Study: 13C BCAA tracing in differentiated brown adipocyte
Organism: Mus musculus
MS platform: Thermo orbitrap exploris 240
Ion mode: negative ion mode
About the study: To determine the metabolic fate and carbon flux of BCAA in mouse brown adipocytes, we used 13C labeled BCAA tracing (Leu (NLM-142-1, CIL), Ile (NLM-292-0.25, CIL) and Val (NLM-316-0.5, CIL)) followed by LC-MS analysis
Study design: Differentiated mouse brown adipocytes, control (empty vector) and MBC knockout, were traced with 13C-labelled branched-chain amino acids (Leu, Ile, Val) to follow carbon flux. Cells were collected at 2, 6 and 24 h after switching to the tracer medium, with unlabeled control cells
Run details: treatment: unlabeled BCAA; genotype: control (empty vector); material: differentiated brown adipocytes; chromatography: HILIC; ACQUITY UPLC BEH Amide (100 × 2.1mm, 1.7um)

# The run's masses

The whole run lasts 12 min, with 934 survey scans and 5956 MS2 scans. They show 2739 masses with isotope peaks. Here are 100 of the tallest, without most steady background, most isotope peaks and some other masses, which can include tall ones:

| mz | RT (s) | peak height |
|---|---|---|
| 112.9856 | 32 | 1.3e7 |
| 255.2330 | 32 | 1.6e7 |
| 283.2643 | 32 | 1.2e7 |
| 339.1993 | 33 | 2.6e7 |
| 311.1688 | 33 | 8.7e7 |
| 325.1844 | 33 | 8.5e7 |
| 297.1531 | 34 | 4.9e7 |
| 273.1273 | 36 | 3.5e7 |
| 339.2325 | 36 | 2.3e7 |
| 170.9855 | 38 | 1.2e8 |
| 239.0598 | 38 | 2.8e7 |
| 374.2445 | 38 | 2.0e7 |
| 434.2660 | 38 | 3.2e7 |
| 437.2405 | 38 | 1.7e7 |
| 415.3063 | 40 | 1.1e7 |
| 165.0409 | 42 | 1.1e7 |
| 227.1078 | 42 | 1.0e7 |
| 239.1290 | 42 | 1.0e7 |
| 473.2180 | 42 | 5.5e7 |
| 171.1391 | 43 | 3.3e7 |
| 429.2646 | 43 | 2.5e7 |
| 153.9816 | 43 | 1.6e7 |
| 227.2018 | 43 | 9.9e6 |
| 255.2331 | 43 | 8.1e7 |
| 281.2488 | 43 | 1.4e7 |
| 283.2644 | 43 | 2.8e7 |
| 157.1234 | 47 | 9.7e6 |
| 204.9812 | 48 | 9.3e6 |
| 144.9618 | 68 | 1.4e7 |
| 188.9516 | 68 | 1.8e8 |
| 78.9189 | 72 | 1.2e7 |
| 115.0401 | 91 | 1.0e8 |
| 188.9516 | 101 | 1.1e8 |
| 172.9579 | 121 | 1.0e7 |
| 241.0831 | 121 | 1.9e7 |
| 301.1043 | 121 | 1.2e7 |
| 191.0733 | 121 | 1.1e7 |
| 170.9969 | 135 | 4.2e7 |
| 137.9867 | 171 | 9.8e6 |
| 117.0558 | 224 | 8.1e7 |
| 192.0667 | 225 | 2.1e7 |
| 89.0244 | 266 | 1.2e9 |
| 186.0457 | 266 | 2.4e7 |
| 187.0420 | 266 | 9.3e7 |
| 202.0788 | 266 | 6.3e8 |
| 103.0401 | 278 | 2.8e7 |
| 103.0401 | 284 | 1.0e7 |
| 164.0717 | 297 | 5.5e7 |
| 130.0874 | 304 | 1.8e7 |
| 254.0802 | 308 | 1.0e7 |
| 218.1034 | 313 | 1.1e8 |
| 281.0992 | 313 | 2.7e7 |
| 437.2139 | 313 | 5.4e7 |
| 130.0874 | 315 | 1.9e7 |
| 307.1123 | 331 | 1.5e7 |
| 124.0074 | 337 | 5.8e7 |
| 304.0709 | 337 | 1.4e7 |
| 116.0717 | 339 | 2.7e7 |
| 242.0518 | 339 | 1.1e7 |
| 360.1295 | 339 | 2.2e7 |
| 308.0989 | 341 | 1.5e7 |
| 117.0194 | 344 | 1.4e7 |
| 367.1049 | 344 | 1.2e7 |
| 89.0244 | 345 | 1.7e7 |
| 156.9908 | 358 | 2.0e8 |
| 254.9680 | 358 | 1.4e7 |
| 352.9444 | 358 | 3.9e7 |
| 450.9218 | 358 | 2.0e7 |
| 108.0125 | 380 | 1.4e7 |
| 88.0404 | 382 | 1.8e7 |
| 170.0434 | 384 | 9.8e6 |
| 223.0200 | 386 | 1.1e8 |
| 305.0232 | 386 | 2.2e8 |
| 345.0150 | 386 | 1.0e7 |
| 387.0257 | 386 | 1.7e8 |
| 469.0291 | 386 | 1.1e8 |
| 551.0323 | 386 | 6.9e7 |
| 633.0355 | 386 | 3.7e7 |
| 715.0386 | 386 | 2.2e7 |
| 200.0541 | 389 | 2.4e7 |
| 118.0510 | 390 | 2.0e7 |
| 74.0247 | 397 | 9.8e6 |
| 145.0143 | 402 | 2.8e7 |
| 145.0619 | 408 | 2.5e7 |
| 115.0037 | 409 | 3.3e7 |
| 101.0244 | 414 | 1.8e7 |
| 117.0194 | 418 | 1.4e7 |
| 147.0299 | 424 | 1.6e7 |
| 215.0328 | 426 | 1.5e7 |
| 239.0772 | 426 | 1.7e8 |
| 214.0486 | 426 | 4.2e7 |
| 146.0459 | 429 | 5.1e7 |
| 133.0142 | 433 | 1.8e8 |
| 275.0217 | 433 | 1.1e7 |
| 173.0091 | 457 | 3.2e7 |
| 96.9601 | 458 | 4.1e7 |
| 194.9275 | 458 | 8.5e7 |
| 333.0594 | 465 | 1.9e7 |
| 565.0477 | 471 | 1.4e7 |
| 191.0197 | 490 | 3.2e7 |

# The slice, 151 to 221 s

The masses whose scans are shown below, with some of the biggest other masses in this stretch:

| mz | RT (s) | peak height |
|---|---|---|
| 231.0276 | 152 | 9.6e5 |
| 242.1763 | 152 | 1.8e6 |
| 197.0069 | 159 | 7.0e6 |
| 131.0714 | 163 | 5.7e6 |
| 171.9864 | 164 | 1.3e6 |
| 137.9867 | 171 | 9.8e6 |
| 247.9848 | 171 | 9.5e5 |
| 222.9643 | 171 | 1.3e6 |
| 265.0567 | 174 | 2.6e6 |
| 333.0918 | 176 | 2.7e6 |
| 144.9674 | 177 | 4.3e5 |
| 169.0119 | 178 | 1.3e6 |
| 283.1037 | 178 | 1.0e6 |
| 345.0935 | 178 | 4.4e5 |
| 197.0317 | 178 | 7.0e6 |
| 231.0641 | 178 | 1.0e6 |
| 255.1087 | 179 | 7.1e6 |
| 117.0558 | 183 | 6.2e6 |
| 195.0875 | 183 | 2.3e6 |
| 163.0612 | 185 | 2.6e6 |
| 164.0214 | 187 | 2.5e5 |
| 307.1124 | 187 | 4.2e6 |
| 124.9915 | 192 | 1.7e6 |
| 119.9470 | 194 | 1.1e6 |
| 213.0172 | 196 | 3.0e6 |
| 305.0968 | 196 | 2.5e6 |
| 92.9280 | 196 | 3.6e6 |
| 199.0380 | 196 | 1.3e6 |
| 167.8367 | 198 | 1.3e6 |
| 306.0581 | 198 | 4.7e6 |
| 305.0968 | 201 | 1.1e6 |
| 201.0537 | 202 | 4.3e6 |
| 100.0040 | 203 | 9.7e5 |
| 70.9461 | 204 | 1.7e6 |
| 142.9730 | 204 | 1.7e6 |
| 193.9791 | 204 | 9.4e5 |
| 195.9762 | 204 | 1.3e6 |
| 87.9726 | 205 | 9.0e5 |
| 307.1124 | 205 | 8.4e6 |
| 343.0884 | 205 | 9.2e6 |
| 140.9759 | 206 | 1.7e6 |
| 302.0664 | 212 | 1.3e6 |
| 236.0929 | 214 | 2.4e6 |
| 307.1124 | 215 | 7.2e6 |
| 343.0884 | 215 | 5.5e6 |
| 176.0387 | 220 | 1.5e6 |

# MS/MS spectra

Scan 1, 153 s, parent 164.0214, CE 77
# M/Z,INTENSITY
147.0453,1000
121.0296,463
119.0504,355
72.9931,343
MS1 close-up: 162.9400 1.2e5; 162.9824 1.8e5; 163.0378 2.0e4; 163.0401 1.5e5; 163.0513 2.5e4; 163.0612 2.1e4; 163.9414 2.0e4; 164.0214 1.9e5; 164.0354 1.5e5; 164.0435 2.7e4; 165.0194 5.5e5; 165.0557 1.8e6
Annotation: Composition C5H2N5O2-; not identified further. A better scan would help confirm this. Much of the strong signal is not assigned to this ion. The spectrum may be mixed.

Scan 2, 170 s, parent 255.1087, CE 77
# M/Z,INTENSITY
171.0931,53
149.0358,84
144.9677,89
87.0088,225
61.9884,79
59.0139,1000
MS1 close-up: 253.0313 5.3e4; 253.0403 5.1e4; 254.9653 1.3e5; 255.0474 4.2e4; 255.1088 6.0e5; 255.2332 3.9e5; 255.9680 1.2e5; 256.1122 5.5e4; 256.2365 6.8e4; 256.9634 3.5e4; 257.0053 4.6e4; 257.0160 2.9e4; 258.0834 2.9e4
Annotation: Best ion formula, uncertain: C9H19O8-. This ion alone may not settle the call. The spectrum may be mixed.

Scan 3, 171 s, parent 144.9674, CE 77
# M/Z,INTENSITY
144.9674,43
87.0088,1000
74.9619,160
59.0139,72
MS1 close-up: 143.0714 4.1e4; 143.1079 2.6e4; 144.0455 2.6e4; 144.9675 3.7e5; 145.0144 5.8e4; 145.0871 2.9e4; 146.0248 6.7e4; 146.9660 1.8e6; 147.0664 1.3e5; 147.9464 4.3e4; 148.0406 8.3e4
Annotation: Formula: undetermined. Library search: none.

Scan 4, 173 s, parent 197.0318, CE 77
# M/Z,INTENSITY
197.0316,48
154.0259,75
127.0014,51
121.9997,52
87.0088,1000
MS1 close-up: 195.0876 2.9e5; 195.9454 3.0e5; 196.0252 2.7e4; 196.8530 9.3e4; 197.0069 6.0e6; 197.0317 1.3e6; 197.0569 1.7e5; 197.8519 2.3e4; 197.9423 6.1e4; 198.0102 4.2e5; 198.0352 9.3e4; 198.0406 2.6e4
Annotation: Peaks explained: 154.0259 C5H4N3O3-, 121.9997 C4N3O2-, 87.0088 C3H3O3-. C6H5N4O4-; most likely C6H6N4O4 as [M-H]-. No structure assigned. The spectrum may be mixed.

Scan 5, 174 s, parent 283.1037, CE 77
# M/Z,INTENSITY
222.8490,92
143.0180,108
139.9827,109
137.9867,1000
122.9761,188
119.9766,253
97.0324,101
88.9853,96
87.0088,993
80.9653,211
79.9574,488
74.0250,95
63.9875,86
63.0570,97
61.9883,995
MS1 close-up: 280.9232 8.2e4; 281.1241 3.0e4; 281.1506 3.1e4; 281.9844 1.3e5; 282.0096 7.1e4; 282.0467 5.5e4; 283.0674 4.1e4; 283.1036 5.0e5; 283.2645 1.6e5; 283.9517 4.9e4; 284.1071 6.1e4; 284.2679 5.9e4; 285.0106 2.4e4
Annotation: Low-mass fragments fit 87.0088 C3H3O3-, 74.0250 C2H4NO2-. Formula: undetermined. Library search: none.

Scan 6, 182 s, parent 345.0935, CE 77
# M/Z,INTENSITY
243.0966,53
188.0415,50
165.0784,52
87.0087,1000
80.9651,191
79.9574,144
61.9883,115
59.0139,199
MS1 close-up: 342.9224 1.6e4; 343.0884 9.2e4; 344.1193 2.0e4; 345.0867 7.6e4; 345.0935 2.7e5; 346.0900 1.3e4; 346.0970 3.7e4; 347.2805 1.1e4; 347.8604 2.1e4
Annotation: Low-mass fragments fit 87.0087 C3H3O3-, 59.0139 C2H3O2-. Formula: undetermined. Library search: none.

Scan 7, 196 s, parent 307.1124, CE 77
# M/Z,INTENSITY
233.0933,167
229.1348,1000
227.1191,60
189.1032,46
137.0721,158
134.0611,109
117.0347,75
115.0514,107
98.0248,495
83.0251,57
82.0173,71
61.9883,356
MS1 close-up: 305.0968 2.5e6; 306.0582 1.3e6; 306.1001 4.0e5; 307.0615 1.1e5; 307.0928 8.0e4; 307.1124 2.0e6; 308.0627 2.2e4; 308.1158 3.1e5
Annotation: Composition C15H19N2O3S-; not identified further.

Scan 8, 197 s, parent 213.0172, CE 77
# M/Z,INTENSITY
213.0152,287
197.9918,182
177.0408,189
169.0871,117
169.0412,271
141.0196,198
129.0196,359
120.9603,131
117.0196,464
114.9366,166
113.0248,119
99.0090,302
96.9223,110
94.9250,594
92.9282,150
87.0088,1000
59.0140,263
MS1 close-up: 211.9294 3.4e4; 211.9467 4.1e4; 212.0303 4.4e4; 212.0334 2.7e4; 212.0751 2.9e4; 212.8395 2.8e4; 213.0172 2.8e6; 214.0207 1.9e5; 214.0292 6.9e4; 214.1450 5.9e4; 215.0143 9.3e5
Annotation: Fragment formulas: 141.0196 C6H5O4-, 129.0196 C5H5O4-, 117.0196 C4H5O4-, 99.0090 C4H3O3-, 87.0088 C3H3O3-, 59.0140 C2H3O2-. Composition C6H10ClO6-; not identified further.
Chance of each structure: 2-hydroxy-2-[(1R,2R)-1,2,3-trihydroxypropyl]propanedial, O=CC(O)(C=O)C(O)C(O)CO as [M+Cl]- 0.07 | Glucosone, O=CC(=O)C(O)C(O)C(O)CO as [M+Cl]- 0.07 | 2,3,4,5,6-pentahydroxyhexanoyl chloride, O=C(Cl)C(O)C(O)C(O)C(O)CO as [M-H]- 0.04 | 4-chloro-2,3,4,5,6-pentahydroxyhexanal, O=CC(O)C(O)C(O)(Cl)C(O)CO as [M-H]- 0.04 | not listed 0.78

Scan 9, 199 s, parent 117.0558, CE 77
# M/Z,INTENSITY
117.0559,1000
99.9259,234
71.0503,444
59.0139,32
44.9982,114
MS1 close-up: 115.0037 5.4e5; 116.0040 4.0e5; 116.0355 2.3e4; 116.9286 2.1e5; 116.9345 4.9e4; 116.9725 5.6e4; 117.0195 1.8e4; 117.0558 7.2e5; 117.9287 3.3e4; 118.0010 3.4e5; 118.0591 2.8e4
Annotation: Peaks explained: 71.0503 C4H7O-, 59.0139 C2H3O2-, 44.9982 CHO2-. Composition C5H9O3-; not identified further. Likely class: Fatty Acyls.

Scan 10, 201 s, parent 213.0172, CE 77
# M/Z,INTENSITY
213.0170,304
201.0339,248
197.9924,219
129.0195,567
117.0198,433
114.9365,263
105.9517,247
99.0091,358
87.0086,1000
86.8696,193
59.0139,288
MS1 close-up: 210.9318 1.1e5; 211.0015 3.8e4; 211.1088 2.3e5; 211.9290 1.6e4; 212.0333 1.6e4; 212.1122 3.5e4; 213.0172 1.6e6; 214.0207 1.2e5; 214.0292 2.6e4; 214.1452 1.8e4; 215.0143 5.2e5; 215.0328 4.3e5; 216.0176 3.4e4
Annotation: Composition C6H10ClO6-; not identified further.
Chance of each structure: Glucosone, O=CC(=O)C(O)C(O)C(O)CO as [M+Cl]- 0.17 | 6-chloro-2,3,4,5,6-pentahydroxyhexanal, O=CC(O)C(O)C(O)C(O)C(O)Cl as [M-H]- 0.14 | 2-hydroxy-2-[(1R,2R)-1,2,3-trihydroxypropyl]propanedial, O=CC(O)(C=O)C(O)C(O)CO as [M+Cl]- 0.10 | 5-chloro-2,3,4,5,6-pentahydroxyhexanal, O=CC(O)C(O)C(O)C(O)(Cl)CO as [M-H]- 0.08 | 4-chloro-2,3,4,5,6-pentahydroxyhexanal, O=CC(O)C(O)C(O)(Cl)C(O)CO as [M-H]- 0.08 | not listed 0.43

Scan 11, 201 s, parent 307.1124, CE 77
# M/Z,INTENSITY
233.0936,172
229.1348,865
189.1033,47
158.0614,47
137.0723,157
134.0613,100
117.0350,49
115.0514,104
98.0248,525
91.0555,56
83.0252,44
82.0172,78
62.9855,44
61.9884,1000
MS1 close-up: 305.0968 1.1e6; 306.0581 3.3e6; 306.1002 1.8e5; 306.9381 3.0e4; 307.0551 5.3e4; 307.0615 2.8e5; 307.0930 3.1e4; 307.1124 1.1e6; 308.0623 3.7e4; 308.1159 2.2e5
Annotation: Composition C15H19N2O3S-; not identified further. Likely class: Carboxylic acids and derivatives.

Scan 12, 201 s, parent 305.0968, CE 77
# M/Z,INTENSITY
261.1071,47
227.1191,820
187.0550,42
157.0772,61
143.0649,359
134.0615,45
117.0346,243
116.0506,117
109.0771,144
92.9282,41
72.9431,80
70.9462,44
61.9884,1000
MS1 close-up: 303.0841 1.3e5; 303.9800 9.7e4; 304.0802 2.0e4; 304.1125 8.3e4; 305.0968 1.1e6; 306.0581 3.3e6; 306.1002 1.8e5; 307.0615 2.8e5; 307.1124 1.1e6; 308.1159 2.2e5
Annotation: Assigned product ions: 227.1191 C14H15N2O-, 157.0772 C10H9N2-, 143.0649 C6H11N2S-, 117.0346 C8H5O-, 116.0506 C8H6N-, 109.0771 C6H9N2-. Composition C15H17N2O3S-; not identified further.

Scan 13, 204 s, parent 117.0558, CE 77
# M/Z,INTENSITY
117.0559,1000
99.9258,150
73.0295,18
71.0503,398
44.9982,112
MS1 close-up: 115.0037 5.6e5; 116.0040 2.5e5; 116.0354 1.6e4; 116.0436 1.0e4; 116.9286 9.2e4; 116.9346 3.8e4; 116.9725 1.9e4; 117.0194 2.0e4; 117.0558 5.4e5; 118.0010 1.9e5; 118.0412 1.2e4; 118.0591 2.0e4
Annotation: Composition C5H9O3-; not identified further.

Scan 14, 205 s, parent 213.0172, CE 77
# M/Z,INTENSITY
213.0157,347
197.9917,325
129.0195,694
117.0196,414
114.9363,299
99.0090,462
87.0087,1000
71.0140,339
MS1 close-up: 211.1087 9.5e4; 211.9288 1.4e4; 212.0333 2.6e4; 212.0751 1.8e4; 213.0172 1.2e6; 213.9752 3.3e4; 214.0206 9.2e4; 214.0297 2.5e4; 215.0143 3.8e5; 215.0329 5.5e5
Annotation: Composition C6H10ClO6-; not identified further.
Chance of each structure: 2-hydroxy-2-[(1R,2R)-1,2,3-trihydroxypropyl]propanedial, O=CC(O)(C=O)C(O)C(O)CO as [M+Cl]- 0.13 | Glucosone, O=CC(=O)C(O)C(O)C(O)CO as [M+Cl]- 0.06 | 2,3,4-trihydroxy-5-(hydroxymethyl)oxolane-2-carbaldehyde, O=CC1(O)OC(CO)C(O)C1O as [M+Cl]- 0.04 | 4-chloro-2,3,4,5,6-pentahydroxyhexanal, O=CC(O)C(O)C(O)(Cl)C(O)CO as [M-H]- 0.04 | not listed 0.73

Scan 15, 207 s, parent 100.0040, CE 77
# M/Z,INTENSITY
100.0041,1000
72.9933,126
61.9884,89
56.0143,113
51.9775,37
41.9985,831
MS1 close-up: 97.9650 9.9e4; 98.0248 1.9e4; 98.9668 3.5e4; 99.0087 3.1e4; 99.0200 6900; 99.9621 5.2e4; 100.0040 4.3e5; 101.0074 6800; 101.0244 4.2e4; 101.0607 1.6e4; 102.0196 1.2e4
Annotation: Peaks explained: 72.9933 C2HO3-, 41.9985 CNO-. Composition C3H2NO3-; not identified further.

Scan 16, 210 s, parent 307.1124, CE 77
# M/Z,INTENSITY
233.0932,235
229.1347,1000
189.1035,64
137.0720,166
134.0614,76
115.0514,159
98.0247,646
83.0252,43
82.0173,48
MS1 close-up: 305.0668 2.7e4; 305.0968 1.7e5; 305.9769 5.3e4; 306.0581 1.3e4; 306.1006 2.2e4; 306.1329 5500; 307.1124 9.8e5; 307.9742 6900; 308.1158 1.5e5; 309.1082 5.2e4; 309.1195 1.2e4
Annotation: Composition C15H19N2O3S-; not identified further. Likely class: Carboxylic acids and derivatives.

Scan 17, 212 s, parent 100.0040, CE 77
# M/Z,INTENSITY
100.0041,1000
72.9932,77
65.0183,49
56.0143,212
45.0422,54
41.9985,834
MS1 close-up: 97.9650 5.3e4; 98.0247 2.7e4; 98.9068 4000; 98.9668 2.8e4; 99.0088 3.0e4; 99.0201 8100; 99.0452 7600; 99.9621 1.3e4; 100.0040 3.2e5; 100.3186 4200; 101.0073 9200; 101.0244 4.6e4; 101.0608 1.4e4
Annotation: C3H2NO3-; most likely C3H3NO3 as [M-H]-. No structure assigned.
Chance of each structure for C3H3NO3 [M-H]-: 4-hydroxy-2H-1,2-oxazol-5-one, O=c1o[nH]cc1O 0.11 | 2,4-Oxazolidinedione, O=C1COC(=O)N1 0.07 | 1,3-oxazolidine-2,5-dione, O=C1CNC(=O)O1 0.05 | O=c1cc(O)[nH]o1 (in silico) 0.04 | not listed 0.73

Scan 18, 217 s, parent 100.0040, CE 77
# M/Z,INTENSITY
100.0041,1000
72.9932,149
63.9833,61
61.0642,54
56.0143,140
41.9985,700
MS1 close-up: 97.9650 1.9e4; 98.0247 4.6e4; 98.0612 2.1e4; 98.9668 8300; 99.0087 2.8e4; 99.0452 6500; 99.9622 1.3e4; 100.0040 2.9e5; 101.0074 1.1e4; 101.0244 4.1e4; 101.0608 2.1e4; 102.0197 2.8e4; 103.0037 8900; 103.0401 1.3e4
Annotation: Fragment formulas: 72.9932 C2HO3-, 56.0143 C2H2NO-, 41.9985 CNO-. Composition C3H2NO3-; not identified further.

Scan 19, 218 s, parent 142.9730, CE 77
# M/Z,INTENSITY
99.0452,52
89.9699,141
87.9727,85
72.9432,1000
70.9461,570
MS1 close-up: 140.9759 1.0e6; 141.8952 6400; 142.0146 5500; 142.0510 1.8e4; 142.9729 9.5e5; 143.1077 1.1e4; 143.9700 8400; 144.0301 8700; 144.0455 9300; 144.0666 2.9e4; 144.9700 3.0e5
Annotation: Likely inorganic or metal-containing ion.

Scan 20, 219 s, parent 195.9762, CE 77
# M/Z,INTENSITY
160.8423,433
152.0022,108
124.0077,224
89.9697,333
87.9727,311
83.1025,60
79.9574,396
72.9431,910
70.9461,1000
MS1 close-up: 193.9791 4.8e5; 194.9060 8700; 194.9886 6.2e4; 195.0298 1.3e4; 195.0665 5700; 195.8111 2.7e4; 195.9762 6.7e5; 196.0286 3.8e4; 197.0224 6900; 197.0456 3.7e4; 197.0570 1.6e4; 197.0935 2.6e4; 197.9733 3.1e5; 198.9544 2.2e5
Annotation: Likely inorganic or metal-containing ion.

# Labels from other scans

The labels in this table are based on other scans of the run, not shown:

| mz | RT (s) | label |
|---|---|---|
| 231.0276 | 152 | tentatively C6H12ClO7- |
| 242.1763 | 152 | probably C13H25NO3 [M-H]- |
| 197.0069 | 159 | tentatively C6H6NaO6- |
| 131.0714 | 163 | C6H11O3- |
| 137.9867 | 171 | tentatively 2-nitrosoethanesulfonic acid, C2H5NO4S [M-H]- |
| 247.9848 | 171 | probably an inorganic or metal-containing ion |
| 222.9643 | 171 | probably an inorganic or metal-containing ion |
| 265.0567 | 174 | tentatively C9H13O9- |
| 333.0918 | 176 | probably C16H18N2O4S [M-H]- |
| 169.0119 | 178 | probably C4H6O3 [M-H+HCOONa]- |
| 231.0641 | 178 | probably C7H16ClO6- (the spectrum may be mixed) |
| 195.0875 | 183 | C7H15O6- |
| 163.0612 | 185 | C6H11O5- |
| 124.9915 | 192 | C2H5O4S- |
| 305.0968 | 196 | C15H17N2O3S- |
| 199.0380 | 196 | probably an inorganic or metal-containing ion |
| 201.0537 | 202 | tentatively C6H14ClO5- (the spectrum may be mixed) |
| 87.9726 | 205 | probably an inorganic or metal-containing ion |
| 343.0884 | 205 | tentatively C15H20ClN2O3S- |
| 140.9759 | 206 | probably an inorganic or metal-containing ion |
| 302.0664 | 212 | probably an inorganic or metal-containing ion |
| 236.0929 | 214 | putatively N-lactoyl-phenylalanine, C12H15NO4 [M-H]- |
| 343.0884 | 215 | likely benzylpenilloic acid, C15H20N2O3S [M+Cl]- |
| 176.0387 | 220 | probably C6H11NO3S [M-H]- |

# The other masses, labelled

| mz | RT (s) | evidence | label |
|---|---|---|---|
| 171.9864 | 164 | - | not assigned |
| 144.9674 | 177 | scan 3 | not assigned |
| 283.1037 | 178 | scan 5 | not assigned |
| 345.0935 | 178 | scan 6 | not assigned |
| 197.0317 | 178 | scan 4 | probably C6H6N4O4 [M-H]- (the spectrum may be mixed) |
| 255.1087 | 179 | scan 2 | tentatively C9H19O8- (the spectrum may be mixed) |
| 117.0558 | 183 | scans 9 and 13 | C5H9O3- |
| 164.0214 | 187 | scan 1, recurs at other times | probably C5H2N5O2- (the spectrum may be mixed) (perhaps background, or a peak's tail) |
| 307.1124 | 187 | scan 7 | C15H19N2O3S- |
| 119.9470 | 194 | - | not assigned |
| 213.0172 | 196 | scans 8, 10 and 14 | C6H10ClO6- |
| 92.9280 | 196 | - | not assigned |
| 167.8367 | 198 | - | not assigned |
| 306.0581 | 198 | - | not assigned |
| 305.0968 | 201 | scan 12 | C15H17N2O3S- |
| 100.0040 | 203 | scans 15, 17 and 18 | probably C3H3NO3 [M-H]- |
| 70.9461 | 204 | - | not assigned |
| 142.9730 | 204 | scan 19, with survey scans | probably an isotope peak of 140.9759 |
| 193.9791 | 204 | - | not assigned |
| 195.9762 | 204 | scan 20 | probably an inorganic or metal-containing ion |
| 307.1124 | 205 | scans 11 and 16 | C15H19N2O3S- |
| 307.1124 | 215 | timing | probably [M-H]- of the molecule that gives 343.0884 (likely benzylpenilloic acid) |

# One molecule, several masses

- At 215 s, 2 masses probably come from one molecule, likely benzylpenilloic acid (C15H20N2O3S): 343.0884 [M+Cl]- and 307.1124 [M-H]-.